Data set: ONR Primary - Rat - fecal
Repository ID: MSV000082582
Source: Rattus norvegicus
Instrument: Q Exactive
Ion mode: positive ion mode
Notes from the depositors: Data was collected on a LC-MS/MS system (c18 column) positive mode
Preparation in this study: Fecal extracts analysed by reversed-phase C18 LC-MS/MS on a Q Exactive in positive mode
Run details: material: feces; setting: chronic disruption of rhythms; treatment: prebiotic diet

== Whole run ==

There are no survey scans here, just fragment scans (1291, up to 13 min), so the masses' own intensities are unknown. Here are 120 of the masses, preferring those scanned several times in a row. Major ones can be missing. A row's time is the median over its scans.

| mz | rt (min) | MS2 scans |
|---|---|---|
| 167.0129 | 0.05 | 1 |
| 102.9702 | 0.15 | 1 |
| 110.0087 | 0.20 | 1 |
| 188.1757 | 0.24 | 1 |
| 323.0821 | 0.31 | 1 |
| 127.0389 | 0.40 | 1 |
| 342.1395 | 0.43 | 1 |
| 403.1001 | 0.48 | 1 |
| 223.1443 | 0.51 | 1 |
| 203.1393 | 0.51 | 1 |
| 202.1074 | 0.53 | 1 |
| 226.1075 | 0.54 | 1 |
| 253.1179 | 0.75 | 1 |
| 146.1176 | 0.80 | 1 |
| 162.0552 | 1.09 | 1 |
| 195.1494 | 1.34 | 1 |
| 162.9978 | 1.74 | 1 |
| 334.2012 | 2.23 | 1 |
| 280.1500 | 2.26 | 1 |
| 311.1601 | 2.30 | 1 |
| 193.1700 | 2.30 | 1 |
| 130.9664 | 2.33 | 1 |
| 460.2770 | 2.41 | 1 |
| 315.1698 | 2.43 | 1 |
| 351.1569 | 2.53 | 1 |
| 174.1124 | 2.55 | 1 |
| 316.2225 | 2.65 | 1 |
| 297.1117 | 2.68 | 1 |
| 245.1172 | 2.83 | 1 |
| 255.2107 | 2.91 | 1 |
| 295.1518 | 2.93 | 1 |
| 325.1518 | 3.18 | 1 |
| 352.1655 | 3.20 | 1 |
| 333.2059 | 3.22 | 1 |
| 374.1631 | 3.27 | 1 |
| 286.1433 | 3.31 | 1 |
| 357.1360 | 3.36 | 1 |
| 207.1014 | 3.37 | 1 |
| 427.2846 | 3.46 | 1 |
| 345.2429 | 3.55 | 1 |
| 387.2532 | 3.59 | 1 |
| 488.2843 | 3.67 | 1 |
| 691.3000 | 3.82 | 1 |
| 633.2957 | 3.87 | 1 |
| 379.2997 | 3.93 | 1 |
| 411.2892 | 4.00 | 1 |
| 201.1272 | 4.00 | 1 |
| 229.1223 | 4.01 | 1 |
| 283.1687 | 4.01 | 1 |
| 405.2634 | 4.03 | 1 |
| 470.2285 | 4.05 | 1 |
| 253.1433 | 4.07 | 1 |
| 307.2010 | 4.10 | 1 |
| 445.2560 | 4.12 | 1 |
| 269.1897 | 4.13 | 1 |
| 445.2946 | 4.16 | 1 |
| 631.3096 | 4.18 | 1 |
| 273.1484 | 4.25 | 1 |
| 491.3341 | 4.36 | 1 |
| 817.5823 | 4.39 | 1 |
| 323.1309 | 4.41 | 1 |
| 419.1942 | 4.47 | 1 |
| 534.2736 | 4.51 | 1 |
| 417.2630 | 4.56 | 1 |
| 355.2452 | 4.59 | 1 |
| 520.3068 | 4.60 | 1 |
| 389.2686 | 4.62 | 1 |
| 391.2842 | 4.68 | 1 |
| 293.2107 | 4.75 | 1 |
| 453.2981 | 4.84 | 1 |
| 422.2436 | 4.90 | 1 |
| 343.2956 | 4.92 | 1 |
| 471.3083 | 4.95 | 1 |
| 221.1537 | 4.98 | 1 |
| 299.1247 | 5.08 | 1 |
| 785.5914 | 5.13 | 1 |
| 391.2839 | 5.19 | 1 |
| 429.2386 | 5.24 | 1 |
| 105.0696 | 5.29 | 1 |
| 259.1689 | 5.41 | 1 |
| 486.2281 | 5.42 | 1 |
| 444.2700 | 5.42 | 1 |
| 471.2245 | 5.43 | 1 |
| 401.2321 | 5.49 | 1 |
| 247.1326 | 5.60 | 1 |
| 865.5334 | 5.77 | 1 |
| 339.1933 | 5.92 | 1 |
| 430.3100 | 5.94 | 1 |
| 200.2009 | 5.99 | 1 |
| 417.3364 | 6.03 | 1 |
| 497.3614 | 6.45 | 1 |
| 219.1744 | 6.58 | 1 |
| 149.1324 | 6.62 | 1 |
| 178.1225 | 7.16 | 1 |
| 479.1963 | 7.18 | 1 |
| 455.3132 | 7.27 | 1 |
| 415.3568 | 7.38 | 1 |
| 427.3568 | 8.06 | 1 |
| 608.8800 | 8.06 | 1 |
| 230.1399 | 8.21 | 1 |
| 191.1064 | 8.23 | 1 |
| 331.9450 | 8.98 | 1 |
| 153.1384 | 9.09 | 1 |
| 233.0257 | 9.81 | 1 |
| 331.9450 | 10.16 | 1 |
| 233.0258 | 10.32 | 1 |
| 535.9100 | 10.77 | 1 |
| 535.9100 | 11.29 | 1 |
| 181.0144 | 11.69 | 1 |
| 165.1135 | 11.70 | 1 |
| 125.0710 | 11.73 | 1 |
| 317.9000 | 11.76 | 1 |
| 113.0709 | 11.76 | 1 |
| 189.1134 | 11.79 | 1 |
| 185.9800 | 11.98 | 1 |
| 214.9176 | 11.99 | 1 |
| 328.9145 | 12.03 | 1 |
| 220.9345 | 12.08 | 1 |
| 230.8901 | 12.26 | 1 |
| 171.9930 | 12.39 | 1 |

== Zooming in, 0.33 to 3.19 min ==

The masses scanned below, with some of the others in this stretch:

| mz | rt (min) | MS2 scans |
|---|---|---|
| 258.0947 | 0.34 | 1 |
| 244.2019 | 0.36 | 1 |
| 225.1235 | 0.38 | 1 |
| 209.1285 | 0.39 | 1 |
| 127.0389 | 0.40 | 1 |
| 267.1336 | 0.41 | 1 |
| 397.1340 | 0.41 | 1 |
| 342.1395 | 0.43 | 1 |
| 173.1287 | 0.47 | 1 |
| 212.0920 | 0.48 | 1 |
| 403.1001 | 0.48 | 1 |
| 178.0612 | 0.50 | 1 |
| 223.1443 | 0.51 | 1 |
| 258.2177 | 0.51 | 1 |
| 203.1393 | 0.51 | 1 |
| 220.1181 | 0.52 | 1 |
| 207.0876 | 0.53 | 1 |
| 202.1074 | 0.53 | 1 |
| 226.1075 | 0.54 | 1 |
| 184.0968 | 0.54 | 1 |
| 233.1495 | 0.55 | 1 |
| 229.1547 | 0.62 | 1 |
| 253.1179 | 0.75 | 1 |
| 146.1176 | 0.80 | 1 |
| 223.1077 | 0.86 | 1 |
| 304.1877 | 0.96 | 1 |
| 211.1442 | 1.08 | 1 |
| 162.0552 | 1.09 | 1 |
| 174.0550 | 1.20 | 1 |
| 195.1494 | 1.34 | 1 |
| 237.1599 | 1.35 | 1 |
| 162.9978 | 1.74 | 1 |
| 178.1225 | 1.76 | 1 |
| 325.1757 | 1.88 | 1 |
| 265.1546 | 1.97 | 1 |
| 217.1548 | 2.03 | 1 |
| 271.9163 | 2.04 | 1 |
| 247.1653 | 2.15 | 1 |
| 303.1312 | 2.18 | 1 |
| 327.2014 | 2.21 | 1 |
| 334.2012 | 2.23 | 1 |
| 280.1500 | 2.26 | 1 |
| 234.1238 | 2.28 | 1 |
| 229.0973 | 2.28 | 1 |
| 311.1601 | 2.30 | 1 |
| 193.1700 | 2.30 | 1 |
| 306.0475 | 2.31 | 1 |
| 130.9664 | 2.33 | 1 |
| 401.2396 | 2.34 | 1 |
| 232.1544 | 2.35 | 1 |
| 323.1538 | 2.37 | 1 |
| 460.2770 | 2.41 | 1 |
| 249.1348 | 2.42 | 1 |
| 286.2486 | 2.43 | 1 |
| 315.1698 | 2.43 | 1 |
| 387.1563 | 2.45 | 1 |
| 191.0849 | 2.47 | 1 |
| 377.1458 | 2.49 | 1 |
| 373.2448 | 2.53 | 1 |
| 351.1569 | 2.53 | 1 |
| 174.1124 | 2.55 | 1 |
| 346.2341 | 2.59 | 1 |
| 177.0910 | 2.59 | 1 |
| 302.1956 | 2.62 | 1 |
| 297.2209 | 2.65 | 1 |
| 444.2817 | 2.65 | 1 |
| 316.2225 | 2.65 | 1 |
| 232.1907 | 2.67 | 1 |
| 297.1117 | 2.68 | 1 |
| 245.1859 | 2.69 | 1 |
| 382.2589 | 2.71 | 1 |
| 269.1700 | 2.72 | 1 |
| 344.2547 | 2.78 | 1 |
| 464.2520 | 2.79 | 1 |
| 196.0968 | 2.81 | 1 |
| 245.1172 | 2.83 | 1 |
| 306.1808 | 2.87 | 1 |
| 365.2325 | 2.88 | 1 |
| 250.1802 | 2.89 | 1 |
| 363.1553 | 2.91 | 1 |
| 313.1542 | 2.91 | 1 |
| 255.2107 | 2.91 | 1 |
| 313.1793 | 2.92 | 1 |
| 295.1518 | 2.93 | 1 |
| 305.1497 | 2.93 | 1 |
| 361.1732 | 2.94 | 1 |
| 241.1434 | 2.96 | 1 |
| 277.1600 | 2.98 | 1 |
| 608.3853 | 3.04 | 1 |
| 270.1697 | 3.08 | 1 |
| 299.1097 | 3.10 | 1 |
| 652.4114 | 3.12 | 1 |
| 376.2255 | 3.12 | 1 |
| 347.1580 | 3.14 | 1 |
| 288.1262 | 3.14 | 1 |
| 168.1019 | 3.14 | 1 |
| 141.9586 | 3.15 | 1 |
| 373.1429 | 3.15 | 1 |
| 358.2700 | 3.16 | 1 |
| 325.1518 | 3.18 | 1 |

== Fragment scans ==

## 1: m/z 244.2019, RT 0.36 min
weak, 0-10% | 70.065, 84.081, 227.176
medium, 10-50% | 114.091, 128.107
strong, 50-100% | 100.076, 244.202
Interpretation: C12H26N3O2+; most likely C12H25N3O2 as [M+H]+. No structure assigned. Confidence 0.98. Class: Carboxylic acids and derivatives.
Peaks:
- 70.065: C4H8N+
- 84.081: C5H10N+
- 100.076: C5H10NO+
- 114.091: C6H12NO+
- 128.107: C7H14NO+
- 227.176: C12H23N2O2+
- 244.202: C12H26N3O2+ precursor
Ranked candidates for C12H25N3O2 [M+H]+:
- CCC(=O)NCCCCNCCCNC(C)=O (in silico) (0.17)
- CCC(=O)NCCCNCCCCNC(C)=O (in silico) (0.04)
- none of these (0.79)

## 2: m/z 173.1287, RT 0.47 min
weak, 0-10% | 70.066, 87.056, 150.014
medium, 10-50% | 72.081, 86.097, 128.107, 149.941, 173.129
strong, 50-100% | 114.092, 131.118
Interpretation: C8H17N2O2+; most likely C8H16N2O2 as [M+H]+. No structure assigned. Confidence 0.94. Class: Carboxylic acids and derivatives.
Peaks:
- 70.066: C4H8N+
- 72.081: C4H10N+
- 86.097: C5H12N+
- 87.056: C3H7N2O+
- 114.092: C6H12NO+
- 128.107: C7H14NO+
- 131.118: C6H15N2O+
- 173.129: C8H17N2O2+ precursor

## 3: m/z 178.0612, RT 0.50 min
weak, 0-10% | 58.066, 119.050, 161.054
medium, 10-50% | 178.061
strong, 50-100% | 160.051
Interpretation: C8H8N3O2+; most likely C8H7N3O2 as [M+H]+. No structure assigned. Confidence 0.76.
Peaks:
- 160.051: C8H6N3O+
- 178.061: C8H8N3O2+ precursor

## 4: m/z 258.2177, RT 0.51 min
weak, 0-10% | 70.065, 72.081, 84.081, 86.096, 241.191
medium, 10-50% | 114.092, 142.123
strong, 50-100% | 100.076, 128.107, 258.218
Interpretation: C13H28N3O2+; most likely C13H27N3O2 as [M+H]+. No structure assigned. Confidence 0.87.
Peaks:
- 70.065: C4H8N+
- 72.081: C4H10N+
- 86.096: C5H12N+
- 100.076: C5H10NO+
- 114.092: C6H12NO+
- 128.107: C7H14NO+
- 142.123: C8H16NO+
- 241.191: C13H25N2O2+
- 258.218: C13H28N3O2+ precursor
Ranked candidates for C13H27N3O2 [M+H]+:
- CCCC(=O)NCCCCNCCCNC(C)=O (in silico) (0.12)
- CCCC(=O)NCCCNCCCCNC(C)=O (in silico) (0.07)
- none of these (0.81)

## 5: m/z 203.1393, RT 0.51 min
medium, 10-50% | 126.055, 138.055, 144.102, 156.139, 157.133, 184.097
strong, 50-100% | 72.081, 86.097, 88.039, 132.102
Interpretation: C9H19N2O3+; most likely C9H18N2O3 as [M+H]+. No structure assigned. Confidence 0.90.
Peaks:
- 72.081: C4H10N+
- 86.097: C5H12N+
- 88.039: C3H6NO2+
- 126.055: C6H8NO2+
- 132.102: C6H14NO2+
- 144.102: C7H14NO2+
- 157.133: C8H17N2O+
Ranked candidates for C9H18N2O3 [M+H]+:
- Ala-Leu, CC(C)CC(NC(=O)C(C)N)C(=O)O (0.07)
- 2-(3-aminopropanoylamino)-3-methylpentanoic acid, CCC(C)C(NC(=O)CCN)C(=O)O (0.05)
- Ala-Ile, CCC(C)C(NC(=O)C(C)N)C(=O)O (0.04)
- none of these (0.84)

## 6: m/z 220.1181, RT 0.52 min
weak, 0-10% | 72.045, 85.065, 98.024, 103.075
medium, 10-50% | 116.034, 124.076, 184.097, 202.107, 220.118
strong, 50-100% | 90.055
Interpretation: Putatively pantothenic acid (C9H17NO5, [M+H]+): CC(C)(CO)C(O)C(=O)NCCC(=O)O Stereochemistry is not determined. Compound class: Organooxygen compounds.
Peaks:
- 72.045: C3H6NO+
- 85.065: C5H9O+
- 90.055: C3H8NO2+
- 98.024: C4H4NO2+
- 103.075: C5H11O2+
- 116.034: C4H6NO3+
- 124.076: C7H10NO+
- 184.097: C9H14NO3+
- 202.107: C9H16NO4+
- 220.118: C9H18NO5+ precursor

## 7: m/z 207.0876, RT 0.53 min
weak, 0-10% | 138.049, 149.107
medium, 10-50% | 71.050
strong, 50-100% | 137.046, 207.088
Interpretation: The ion is C9H11N4O2+. Confidence 1.00. Class: Imidazopyrimidines.
Peaks:
- 71.050: C4H7O+
- 137.046: C5H5N4O+
- 207.088: C9H11N4O2+ precursor

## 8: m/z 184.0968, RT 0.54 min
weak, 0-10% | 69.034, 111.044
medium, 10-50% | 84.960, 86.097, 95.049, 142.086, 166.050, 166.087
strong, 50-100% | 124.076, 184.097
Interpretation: Appears at about the same time as scan 6, and the two masses fit one molecule, C9H17NO5, as [M+H]+ there and [M+H-2H2O]+ here. That would make the ion C9H14NO3+.
Peaks:
- 69.034: C4H5O+
- 86.097: C5H12N+
- 95.049: C6H7O+
- 111.044: C6H7O2+
- 124.076: C7H10NO+
- 142.086: C7H12NO2+
- 166.087: C9H12NO2+
- 184.097: C9H14NO3+ precursor

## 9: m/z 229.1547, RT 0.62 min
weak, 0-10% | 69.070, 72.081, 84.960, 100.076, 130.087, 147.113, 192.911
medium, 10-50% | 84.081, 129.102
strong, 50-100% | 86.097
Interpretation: C11H21N2O3+; most likely C11H20N2O3 as [M+H]+. No structure assigned. Confidence 0.92. Class: Carboxylic acids and derivatives.
Peaks:
- 69.070: C5H9+
- 72.081: C4H10N+
- 84.081: C5H10N+
- 86.097: C5H12N+
- 100.076: C5H10NO+
- 129.102: C6H13N2O+
- 130.087: C6H12NO2+
- 147.113: C6H15N2O2+

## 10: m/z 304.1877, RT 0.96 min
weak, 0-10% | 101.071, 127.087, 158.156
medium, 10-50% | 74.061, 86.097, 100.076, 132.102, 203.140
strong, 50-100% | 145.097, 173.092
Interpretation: C13H26N3O5+; most likely C13H25N3O5 as [M+H]+. No structure assigned. Confidence 0.97. Class: Polypeptides.
Peaks:
- 74.061: C3H8NO+
- 86.097: C5H12N+
- 100.076: C5H10NO+
- 101.071: C4H9N2O+
- 127.087: C6H11N2O+
- 132.102: C6H14NO2+
- 145.097: C6H13N2O2+
- 173.092: C7H13N2O3+
- 203.140: C9H19N2O3+
Ranked candidates for C13H25N3O5 [M+H]+:
- Ala-Thr-Leu, CC(C)CC(NC(=O)C(NC(=O)C(C)N)C(C)O)C(=O)O (0.10)
- Thr-Ala-Leu, CC(C)CC(NC(=O)C(C)NC(=O)C(N)C(C)O)C(=O)O (0.06)
- Ala-Thr-Ile, CCC(C)C(NC(=O)C(NC(=O)C(C)N)C(C)O)C(=O)O (0.04)
- none of these (0.80)

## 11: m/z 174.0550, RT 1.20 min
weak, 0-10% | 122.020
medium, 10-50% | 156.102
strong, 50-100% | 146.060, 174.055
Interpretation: C10H8NO2+; most likely C10H7NO2 as [M+H]+. No structure assigned. Confidence 0.98.
Peaks:
- 146.060: C9H8NO+
- 174.055: C10H8NO2+ precursor
Ranked candidates for C10H7NO2 [M+H]+:
- 2-quinolinecarboxylic acid, O=C(O)c1ccc2ccccc2n1 (0.48)
- none of these (0.52)

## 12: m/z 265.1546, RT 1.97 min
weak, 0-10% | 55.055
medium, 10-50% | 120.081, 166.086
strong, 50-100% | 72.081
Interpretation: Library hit: Valylphenylalanine; C14H20N2O3; [M+H]+; CC(C)C(N)C(=O)NC(Cc1ccccc1)C(=O)O. Belongs to Carboxylic acids and derivatives.
Peaks:
- 55.055: C4H7+
- 72.081: C4H10N+ valine immonium
- 120.081: C8H10N+ phenylalanine immonium
- 166.086: C9H12NO2+

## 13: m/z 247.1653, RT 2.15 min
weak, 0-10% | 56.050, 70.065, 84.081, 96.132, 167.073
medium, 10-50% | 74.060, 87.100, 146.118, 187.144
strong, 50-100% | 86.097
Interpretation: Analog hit: H-Leu-Ile-OH | CCC(C)C(NC(=O)C(N)CC(C)C)C(=O)O | [M+H]+ | delta +1.9793 | +O -CH2. So [M+H]+ of C11H22N2O4. Treat the relationship as a lead only.
Peaks:
- 70.065: C4H8N+
- 74.060: C3H8NO+
- 84.081: C5H10N+
- 86.097: C5H12N+
- 146.118: C7H16NO2+
- 187.144: C9H19N2O2+

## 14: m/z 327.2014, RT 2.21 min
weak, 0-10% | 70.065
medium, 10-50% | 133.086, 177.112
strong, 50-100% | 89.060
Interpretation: heptaethylene glycol, OCCOCCOCCOCCOCCOCCOCCO; C14H30O8, [M+H]+. No standard was run. Confidence 0.99. Class: Organooxygen compounds.
Peaks:
- 89.060: C4H9O2+
- 133.086: C6H13O3+
- 177.112: C8H17O4+
Ranked candidates for C14H30O8 [M+H]+:
- heptaethylene glycol, OCCOCCOCCOCCOCCOCCOCCO (0.99)
- none of these (0.01)

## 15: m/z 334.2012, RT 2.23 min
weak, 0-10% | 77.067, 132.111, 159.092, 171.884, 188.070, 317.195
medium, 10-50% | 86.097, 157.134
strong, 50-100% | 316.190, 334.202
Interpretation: C19H28NO4+; most likely C19H27NO4 as [M+H]+. No structure assigned. Confidence 0.95.
Peaks:
- 86.097: C5H12N+
- 188.070: C11H10NO2+
- 316.190: C19H26NO3+
- 334.202: C19H28NO4+ precursor
Ranked candidates for C19H27NO4 [M+H]+:
- Drotebanol, COc1ccc2c(c1OC)C13CCN(C)C(C2)C1(O)CCC(O)C3 (0.46)
- CCC(=O)CC12CCN(C)C(Cc3ccc(OC)c(O)c31)C2(C)O (0.05)
- CC1NC(=O)CCC2(C)C1CCC1(C)OC(C3=CCOC3=O)CC12 (0.04)
- none of these (0.45)

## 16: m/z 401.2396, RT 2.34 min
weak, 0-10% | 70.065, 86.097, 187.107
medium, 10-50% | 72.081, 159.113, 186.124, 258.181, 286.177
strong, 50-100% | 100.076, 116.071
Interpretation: C18H33N4O6+; most likely C18H32N4O6 as [M+H]+. No structure assigned. Confidence 0.98. Class: Carboxylic acids and derivatives.
Peaks:
- 70.065: C4H8N+
- 72.081: C4H10N+
- 86.097: C5H12N+
- 100.076: C5H10NO+
- 116.071: C5H10NO2+
- 159.113: C7H15N2O2+
- 186.124: C8H16N3O2+
- 258.181: C12H24N3O3+
- 286.177: C13H24N3O4+

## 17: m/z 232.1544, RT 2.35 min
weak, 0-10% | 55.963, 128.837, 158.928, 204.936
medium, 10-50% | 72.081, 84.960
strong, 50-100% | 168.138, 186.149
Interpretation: The ion is C11H22NO4+. Confidence 1.00. Class: Carboxylic acids and derivatives.
Peaks:
- 72.081: C4H10N+
- 168.138: C10H18NO+
- 186.149: C10H20NO2+

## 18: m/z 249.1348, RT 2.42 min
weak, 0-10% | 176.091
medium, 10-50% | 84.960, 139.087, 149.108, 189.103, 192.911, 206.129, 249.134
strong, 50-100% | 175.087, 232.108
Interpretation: Ion formula probably C12H17N4O2+. Confidence 0.67.
Peaks:
- 139.087: C7H11N2O+
- 149.108: C9H13N2+
- 175.087: C10H11N2O+
- 189.103: C11H13N2O+
- 206.129: C11H16N3O+
- 232.108: C12H14N3O2+
- 249.134: C12H17N4O2+ precursor

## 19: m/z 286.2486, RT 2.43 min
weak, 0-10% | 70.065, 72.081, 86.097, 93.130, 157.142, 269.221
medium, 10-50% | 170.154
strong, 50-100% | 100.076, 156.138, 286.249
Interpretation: C15H32N3O2+; most likely C15H31N3O2 as [M+H]+. No structure assigned. Confidence 0.91.
Peaks:
- 86.097: C5H12N+
- 100.076: C5H10NO+
- 156.138: C9H18NO+
- 170.154: C10H20NO+
- 286.249: C15H32N3O2+ precursor
Ranked candidates for C15H31N3O2 [M+H]+:
- CCCCCC(=O)NCCCCNCCCNC(C)=O (in silico) (0.09)
- CC(=O)NCCCCNCCCNC(=O)C(C)C(C)C (in silico) (0.04)
- CCCCCC(=O)NCCCNCCCCNC(C)=O (in silico) (0.04)
- CC(=O)NCCCNCCCCNC(=O)C(C)C(C)C (in silico) (0.03)
- none of these (0.80)

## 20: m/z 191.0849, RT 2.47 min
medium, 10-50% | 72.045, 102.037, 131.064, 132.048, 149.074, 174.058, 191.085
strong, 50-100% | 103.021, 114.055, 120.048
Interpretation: C7H15N2O2S+; most likely C7H14N2O2S as [M+H]+. No structure assigned. Confidence 0.90. Class: Carboxylic acids and derivatives.
Peaks:
- 72.045: C3H6NO+
- 102.037: C4H8NS+
- 103.021: C4H7OS+
- 114.055: C5H8NO2+
- 120.048: C4H10NOS+
- 131.064: C5H11N2S+
- 132.048: C5H10NOS+
- 149.074: C5H13N2OS+
- 174.058: C7H12NO2S+
- 191.085: C7H15N2O2S+ precursor
Ranked candidates for C7H14N2O2S [M+H]+:
- S-[2-(3-aminopropanoylamino)ethyl] ethanethioate, CC(=O)SCCNC(=O)CCN (0.38)
- CC(=O)NCCC(=O)SCCN (in silico) (0.04)
- none of these (0.58)

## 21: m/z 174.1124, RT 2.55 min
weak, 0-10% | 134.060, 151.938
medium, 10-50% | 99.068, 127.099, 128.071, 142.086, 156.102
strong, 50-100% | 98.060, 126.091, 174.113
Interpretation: C8H16NO3+; most likely C8H15NO3 as [M+H]+. No structure assigned. Confidence 0.72.
Peaks:
- 98.060: C5H8NO+
- 126.091: C7H12NO+
- 128.071: C6H10NO2+
- 142.086: C7H12NO2+
- 156.102: C8H14NO2+
- 174.113: C8H16NO3+ precursor

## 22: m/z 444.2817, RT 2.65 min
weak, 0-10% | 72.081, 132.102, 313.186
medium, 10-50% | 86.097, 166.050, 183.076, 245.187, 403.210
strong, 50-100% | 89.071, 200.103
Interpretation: C20H38N5O6+; most likely C20H37N5O6 as [M+H]+. No structure assigned. Confidence 0.99.
Peaks:
- 72.081: C4H10N+
- 86.097: C5H12N+
- 89.071: C3H9N2O+
- 132.102: C6H14NO2+
- 166.050: C8H8NO3+
- 183.076: C8H11N2O3+
- 200.103: C8H14N3O3+
- 245.187: C12H25N2O3+
- 313.186: C14H25N4O4+
Ranked candidates for C20H37N5O6 [M+H]+:
- CC(C)CC(NC(=O)C(CC(C)C)NC(=O)C(CCC(N)=O)NC(=O)C(C)N)C(=O)O (in silico) (0.07)
- CCC(C)C(NC(=O)C(CC(C)C)NC(=O)C(CCC(N)=O)NC(=O)C(C)N)C(=O)O (in silico) (0.03)
- none of these (0.90)

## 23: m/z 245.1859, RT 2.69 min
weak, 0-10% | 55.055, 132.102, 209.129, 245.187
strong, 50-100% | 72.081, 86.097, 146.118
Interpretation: C12H25N2O3+; most likely C12H24N2O3 as [M+H]+. No structure assigned. Confidence 1.00. Class: Carboxylic acids and derivatives.
Peaks:
- 55.055: C4H7+
- 72.081: C4H10N+
- 86.097: C5H12N+
- 132.102: C6H14NO2+
- 146.118: C7H16NO2+
- 245.187: C12H25N2O3+ precursor

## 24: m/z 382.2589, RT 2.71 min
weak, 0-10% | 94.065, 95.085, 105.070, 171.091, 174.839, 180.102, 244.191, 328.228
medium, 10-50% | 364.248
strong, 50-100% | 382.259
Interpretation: C21H36NO5+; most likely C21H35NO5 as [M+H]+. No structure assigned. Confidence 0.75.
Peaks:
- 94.065: C6H8N+
- 95.085: C7H11+
- 105.070: C8H9+
- 180.102: C10H14NO2+
- 244.191: C13H26NO3+
- 328.228: C21H30NO2+
- 364.248: C21H34NO4+
- 382.259: C21H36NO5+ precursor

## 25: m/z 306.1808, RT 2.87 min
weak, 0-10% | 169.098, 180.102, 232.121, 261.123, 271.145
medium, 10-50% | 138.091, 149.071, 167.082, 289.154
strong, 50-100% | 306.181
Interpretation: Ion formula probably C16H24N3O3+. Confidence 0.86.
Peaks:
- 138.091: C8H12NO+
- 149.071: C8H9N2O+
- 167.082: C8H11N2O2+
- 169.098: C8H13N2O2+
- 180.102: C10H14NO2+
- 232.121: C13H16N2O2+•
- 261.123: C14H17N2O3+
- 271.145: C16H19N2O2+
- 289.154: C16H21N2O3+
- 306.181: C16H24N3O3+ precursor

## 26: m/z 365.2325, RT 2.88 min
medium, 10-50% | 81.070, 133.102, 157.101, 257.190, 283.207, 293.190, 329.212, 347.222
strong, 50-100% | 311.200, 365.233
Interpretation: Level 4: C21H33O5+.
Peaks:
- 81.070: C6H9+
- 133.102: C10H13+
- 157.101: C12H13+
- 257.190: C18H25O+
- 283.207: C20H27O+
- 293.190: C21H25O+
- 311.200: C21H27O2+
- 329.212: C21H29O3+
- 347.222: C21H31O4+
- 365.233: C21H33O5+ precursor

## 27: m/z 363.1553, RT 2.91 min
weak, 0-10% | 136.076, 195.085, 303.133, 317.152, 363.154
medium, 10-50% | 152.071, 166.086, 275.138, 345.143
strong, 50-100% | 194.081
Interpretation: Ion formula probably C18H23N2O6+. Confidence 0.50.
Peaks:
- 136.076: C8H10NO+
- 152.071: C8H10NO2+
- 166.086: C9H12NO2+
- 194.081: C10H12NO3+
- 275.138: C15H19N2O3+
- 303.133: C16H19N2O4+
- 345.143: C18H21N2O5+
- 363.154: C18H23N2O6+ precursor

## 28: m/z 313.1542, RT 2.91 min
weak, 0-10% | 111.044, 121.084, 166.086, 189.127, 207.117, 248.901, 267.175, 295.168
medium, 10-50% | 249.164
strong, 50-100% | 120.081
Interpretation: Level 3: C18H20N2O3 | [M+H]+ | Phe-Phe or isomer | O=C(O)C(Cc1ccccc1)NC(=O)C(N)Cc1ccccc1. Class: Organic acids and derivatives > Carboxylic acids and derivatives.
Peaks:
- 120.081: C8H10N+
- 166.086: C9H12NO2+

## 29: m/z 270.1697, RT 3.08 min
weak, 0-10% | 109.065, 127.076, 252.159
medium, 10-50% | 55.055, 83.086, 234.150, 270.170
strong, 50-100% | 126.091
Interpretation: C14H24NO4+; most likely C14H23NO4 as [M+H]+. No structure assigned. Confidence 0.76.
Peaks:
- 55.055: C4H7+
- 83.086: C6H11+
- 109.065: C7H9O+
- 126.091: C7H12NO+
- 252.159: C14H22NO3+
- 270.170: C14H24NO4+ precursor

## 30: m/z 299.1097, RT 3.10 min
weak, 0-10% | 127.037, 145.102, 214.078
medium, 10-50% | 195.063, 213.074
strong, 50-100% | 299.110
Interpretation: [M+Na]+ of C12H20O7, probably 3R-[3R-(3R-Hydroxybutyryloxy)-butyryloxy)buteric acid, CC(O)CC(=O)OC(C)CC(=O)OC(C)CC(=O)O. Confidence 0.70.
Peaks:
- 127.037: C4H8NaO3+
- 145.102: C11H13+
- 195.063: C8H12NaO4+
- 213.074: C8H14NaO5+
- 299.110: C12H20NaO7+ precursor
Ranked candidates for C12H20O7 [M+Na]+:
- 3R-[3R-(3R-Hydroxybutyryloxy)-butyryloxy)buteric acid, CC(O)CC(=O)OC(C)CC(=O)OC(C)CC(=O)O (0.70)
- none of these (0.30)

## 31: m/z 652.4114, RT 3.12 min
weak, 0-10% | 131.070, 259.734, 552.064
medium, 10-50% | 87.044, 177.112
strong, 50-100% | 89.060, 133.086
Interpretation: [M+NH4]+ of C28H58O15, probably HO-PEG14-OH, OCCOCCOCCOCCOCCOCCOCCOCCOCCOCCOCCOCCOCCOCCO. Confidence 0.86. Class: Organooxygen compounds.
Peaks:
- 87.044: C4H7O2+
- 89.060: C4H9O2+
- 133.086: C6H13O3+
- 177.112: C8H17O4+
Ranked candidates for C28H58O15 [M+NH4]+:
- HO-PEG14-OH, OCCOCCOCCOCCOCCOCCOCCOCCOCCOCCOCCOCCOCCOCCO (0.86)
- none of these (0.14)

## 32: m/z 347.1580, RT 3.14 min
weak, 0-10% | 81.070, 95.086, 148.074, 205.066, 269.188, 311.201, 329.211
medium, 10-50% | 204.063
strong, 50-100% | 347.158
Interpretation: Ion formula probably C16H24N2NaO5+. This scan alone may not settle the call. Confidence 0.72.
Peaks:
- 148.074: C7H11NNaO+
- 204.063: C9H11NNaO3+
- 347.158: C16H24N2NaO5+ precursor

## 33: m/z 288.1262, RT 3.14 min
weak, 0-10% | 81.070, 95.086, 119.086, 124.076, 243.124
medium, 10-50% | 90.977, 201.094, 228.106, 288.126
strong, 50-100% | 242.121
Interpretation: The ion is C13H22NO4S+. Confidence 0.91. Class: Carboxylic acids and derivatives.
Peaks:
- 81.070: C6H9+
- 95.086: C7H11+
- 119.086: C9H11+
- 124.076: C7H10NO+
- 201.094: C10H17O2S+
- 228.106: C11H18NO2S+
- 242.121: C12H20NO2S+
- 288.126: C13H22NO4S+ precursor

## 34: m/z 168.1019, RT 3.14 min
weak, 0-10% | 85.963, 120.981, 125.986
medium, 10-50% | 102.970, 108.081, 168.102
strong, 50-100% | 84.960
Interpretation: Ion formula probably C9H14NO2+. Much of the strong signal is not assigned to this ion.

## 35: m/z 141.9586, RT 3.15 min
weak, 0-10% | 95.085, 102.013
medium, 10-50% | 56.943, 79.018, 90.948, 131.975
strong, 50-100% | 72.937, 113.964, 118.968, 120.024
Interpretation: Reads as inorganic or metal-containing ion. Confidence 0.80.

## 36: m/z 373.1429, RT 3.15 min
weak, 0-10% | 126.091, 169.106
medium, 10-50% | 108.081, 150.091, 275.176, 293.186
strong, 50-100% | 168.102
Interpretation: Mass differences fit SO3 to 293.186. Tentative formulas, best first: C16H25N2O6S+ 0.66. If right, neutral C16H24N2O6S, [M+H]+. If C16H25N2O6S+: fragment formulas: 293.186 C16H25N2O3+, 275.176 C16H23N2O2+, 168.102 C9H14NO2+, 150.091 C9H12NO+, 126.091 C7H12NO+, 108.081 C7H10N+. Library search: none.

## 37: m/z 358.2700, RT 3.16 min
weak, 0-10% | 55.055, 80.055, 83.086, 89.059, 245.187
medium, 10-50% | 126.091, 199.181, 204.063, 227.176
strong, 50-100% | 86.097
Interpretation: C18H36N3O4+; most likely C18H35N3O4 as [M+H]+. No structure assigned. Confidence 0.98.
Peaks:
- 83.086: C6H11+
- 86.097: C5H12N+
- 126.091: C7H12NO+
- 199.181: C11H23N2O+
- 227.176: C12H23N2O2+
Ranked candidates for C18H35N3O4 [M+H]+:
- Leu-leu-leu, CC(C)CC(N)C(=O)NC(CC(C)C)C(=O)NC(CC(C)C)C(=O)O (0.17)
- none of these (0.83)

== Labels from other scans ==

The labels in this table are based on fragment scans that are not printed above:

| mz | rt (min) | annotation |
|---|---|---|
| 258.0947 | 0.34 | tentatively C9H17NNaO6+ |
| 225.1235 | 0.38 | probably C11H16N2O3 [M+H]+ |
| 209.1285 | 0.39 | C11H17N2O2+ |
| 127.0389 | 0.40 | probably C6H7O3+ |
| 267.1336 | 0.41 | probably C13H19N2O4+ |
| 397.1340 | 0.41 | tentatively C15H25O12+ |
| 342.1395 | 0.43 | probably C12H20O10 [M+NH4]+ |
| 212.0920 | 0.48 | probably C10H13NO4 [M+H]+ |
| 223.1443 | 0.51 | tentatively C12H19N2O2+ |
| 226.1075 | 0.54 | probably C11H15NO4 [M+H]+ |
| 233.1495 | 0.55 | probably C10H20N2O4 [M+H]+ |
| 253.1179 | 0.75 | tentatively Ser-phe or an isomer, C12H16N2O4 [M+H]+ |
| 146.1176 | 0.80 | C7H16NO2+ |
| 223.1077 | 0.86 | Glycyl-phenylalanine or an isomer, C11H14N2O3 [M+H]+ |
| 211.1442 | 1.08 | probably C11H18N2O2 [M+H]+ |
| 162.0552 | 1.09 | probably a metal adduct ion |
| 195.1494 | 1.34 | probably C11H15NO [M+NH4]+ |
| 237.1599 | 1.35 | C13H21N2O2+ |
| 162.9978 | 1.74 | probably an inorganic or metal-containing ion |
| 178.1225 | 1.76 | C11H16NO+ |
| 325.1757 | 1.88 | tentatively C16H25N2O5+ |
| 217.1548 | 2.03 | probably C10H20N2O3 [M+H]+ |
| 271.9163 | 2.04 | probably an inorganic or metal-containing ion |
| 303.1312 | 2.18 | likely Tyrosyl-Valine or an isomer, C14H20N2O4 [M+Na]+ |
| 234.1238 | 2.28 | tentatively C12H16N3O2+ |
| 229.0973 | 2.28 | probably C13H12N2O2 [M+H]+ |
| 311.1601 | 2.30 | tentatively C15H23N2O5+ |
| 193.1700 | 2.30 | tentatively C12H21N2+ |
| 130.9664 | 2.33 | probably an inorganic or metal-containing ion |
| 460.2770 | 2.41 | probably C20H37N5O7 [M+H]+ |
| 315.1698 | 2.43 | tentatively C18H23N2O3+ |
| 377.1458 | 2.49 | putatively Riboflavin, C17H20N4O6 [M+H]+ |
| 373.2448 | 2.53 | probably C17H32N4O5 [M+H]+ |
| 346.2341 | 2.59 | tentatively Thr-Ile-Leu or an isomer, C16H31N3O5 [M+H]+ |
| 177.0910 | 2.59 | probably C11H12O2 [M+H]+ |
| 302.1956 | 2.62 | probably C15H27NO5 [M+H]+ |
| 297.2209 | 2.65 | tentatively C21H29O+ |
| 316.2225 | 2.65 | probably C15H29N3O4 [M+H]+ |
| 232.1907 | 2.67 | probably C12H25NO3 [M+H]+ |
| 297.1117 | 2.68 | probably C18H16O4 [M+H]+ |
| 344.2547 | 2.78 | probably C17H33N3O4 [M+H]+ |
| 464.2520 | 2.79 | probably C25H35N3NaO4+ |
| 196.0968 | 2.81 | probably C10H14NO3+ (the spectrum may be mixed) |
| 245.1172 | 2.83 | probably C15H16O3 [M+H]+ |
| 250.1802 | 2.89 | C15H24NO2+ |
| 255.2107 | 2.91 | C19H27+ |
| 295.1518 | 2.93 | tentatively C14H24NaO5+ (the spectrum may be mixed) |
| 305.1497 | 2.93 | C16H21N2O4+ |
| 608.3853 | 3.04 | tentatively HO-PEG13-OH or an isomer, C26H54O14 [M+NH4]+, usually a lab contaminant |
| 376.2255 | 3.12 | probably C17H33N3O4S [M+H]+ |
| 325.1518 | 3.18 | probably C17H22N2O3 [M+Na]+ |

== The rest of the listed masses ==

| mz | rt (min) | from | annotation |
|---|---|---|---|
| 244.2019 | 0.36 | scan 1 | probably C12H25N3O2 [M+H]+ |
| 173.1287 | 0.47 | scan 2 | probably C8H16N2O2 [M+H]+ |
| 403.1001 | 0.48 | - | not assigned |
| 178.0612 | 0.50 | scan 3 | probably C8H7N3O2 [M+H]+ |
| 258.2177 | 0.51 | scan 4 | probably C13H27N3O2 [M+H]+ |
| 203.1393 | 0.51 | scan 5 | probably C9H18N2O3 [M+H]+ |
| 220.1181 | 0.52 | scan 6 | putatively pantothenic acid, C9H17NO5 [M+H]+ |
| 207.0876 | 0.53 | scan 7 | C9H11N4O2+ |
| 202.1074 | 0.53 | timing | probably [M+H-H2O]+ of the molecule that gives 220.1181 (putatively pantothenic acid) |
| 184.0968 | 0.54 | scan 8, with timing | probably [M+H-2H2O]+ of the molecule that gives 220.1181 (putatively pantothenic acid) |
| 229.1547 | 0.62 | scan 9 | probably C11H20N2O3 [M+H]+ |
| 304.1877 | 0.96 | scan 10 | probably C13H25N3O5 [M+H]+ |
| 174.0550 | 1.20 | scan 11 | probably C10H7NO2 [M+H]+ |
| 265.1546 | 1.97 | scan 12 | putatively Valylphenylalanine, C14H20N2O3 [M+H]+ |
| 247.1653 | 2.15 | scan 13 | probably C11H22N2O4 [M+H]+ |
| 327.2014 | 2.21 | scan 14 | heptaethylene glycol, C14H30O8 [M+H]+, usually a lab contaminant |
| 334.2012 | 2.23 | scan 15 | probably C19H27NO4 [M+H]+ |
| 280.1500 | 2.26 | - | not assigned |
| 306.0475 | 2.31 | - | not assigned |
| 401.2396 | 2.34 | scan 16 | probably C18H32N4O6 [M+H]+ |
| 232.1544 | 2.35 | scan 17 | C11H22NO4+ |
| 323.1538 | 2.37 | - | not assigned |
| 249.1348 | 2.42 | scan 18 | tentatively C12H17N4O2+ |
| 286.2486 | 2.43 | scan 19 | probably C15H31N3O2 [M+H]+ |
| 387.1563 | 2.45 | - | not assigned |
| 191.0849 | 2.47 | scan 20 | probably C7H14N2O2S [M+H]+ |
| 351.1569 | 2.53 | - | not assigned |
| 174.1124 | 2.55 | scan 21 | probably C8H15NO3 [M+H]+ |
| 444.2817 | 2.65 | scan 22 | probably C20H37N5O6 [M+H]+ |
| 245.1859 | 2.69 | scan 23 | probably C12H24N2O3 [M+H]+ |
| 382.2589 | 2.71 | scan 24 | probably C21H35NO5 [M+H]+ |
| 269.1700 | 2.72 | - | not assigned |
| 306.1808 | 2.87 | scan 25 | tentatively C16H24N3O3+ |
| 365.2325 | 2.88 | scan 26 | C21H33O5+ |
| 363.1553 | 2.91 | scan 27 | tentatively C18H23N2O6+ |
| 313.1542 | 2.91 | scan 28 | tentatively Phe-Phe or an isomer, C18H20N2O3 [M+H]+ |
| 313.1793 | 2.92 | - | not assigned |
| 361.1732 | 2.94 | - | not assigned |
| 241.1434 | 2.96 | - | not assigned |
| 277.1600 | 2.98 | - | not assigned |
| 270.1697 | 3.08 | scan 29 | probably C14H23NO4 [M+H]+ |
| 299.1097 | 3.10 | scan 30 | likely 3R-[3R-(3R-Hydroxybutyryloxy)-butyryloxy)buteric acid, C12H20O7 [M+Na]+ |
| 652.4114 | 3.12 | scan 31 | likely HO-PEG14-OH, C28H58O15 [M+NH4]+, usually a lab contaminant |
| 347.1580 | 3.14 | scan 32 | tentatively C16H24N2NaO5+ |
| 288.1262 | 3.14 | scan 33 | C13H22NO4S+ |
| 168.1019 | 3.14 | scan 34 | tentatively C9H14NO2+ (the spectrum may be mixed) |
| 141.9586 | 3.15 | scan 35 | probably an inorganic or metal-containing ion |
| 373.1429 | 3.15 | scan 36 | not assigned |
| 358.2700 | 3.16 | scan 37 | probably C18H35N3O4 [M+H]+ |

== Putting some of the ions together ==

- At 0.52 min, 3 masses probably come from one molecule, putatively pantothenic acid (C9H17NO5): 220.1181 [M+H]+, 202.1074 [M+H-H2O]+ and 184.0968 [M+H-2H2O]+.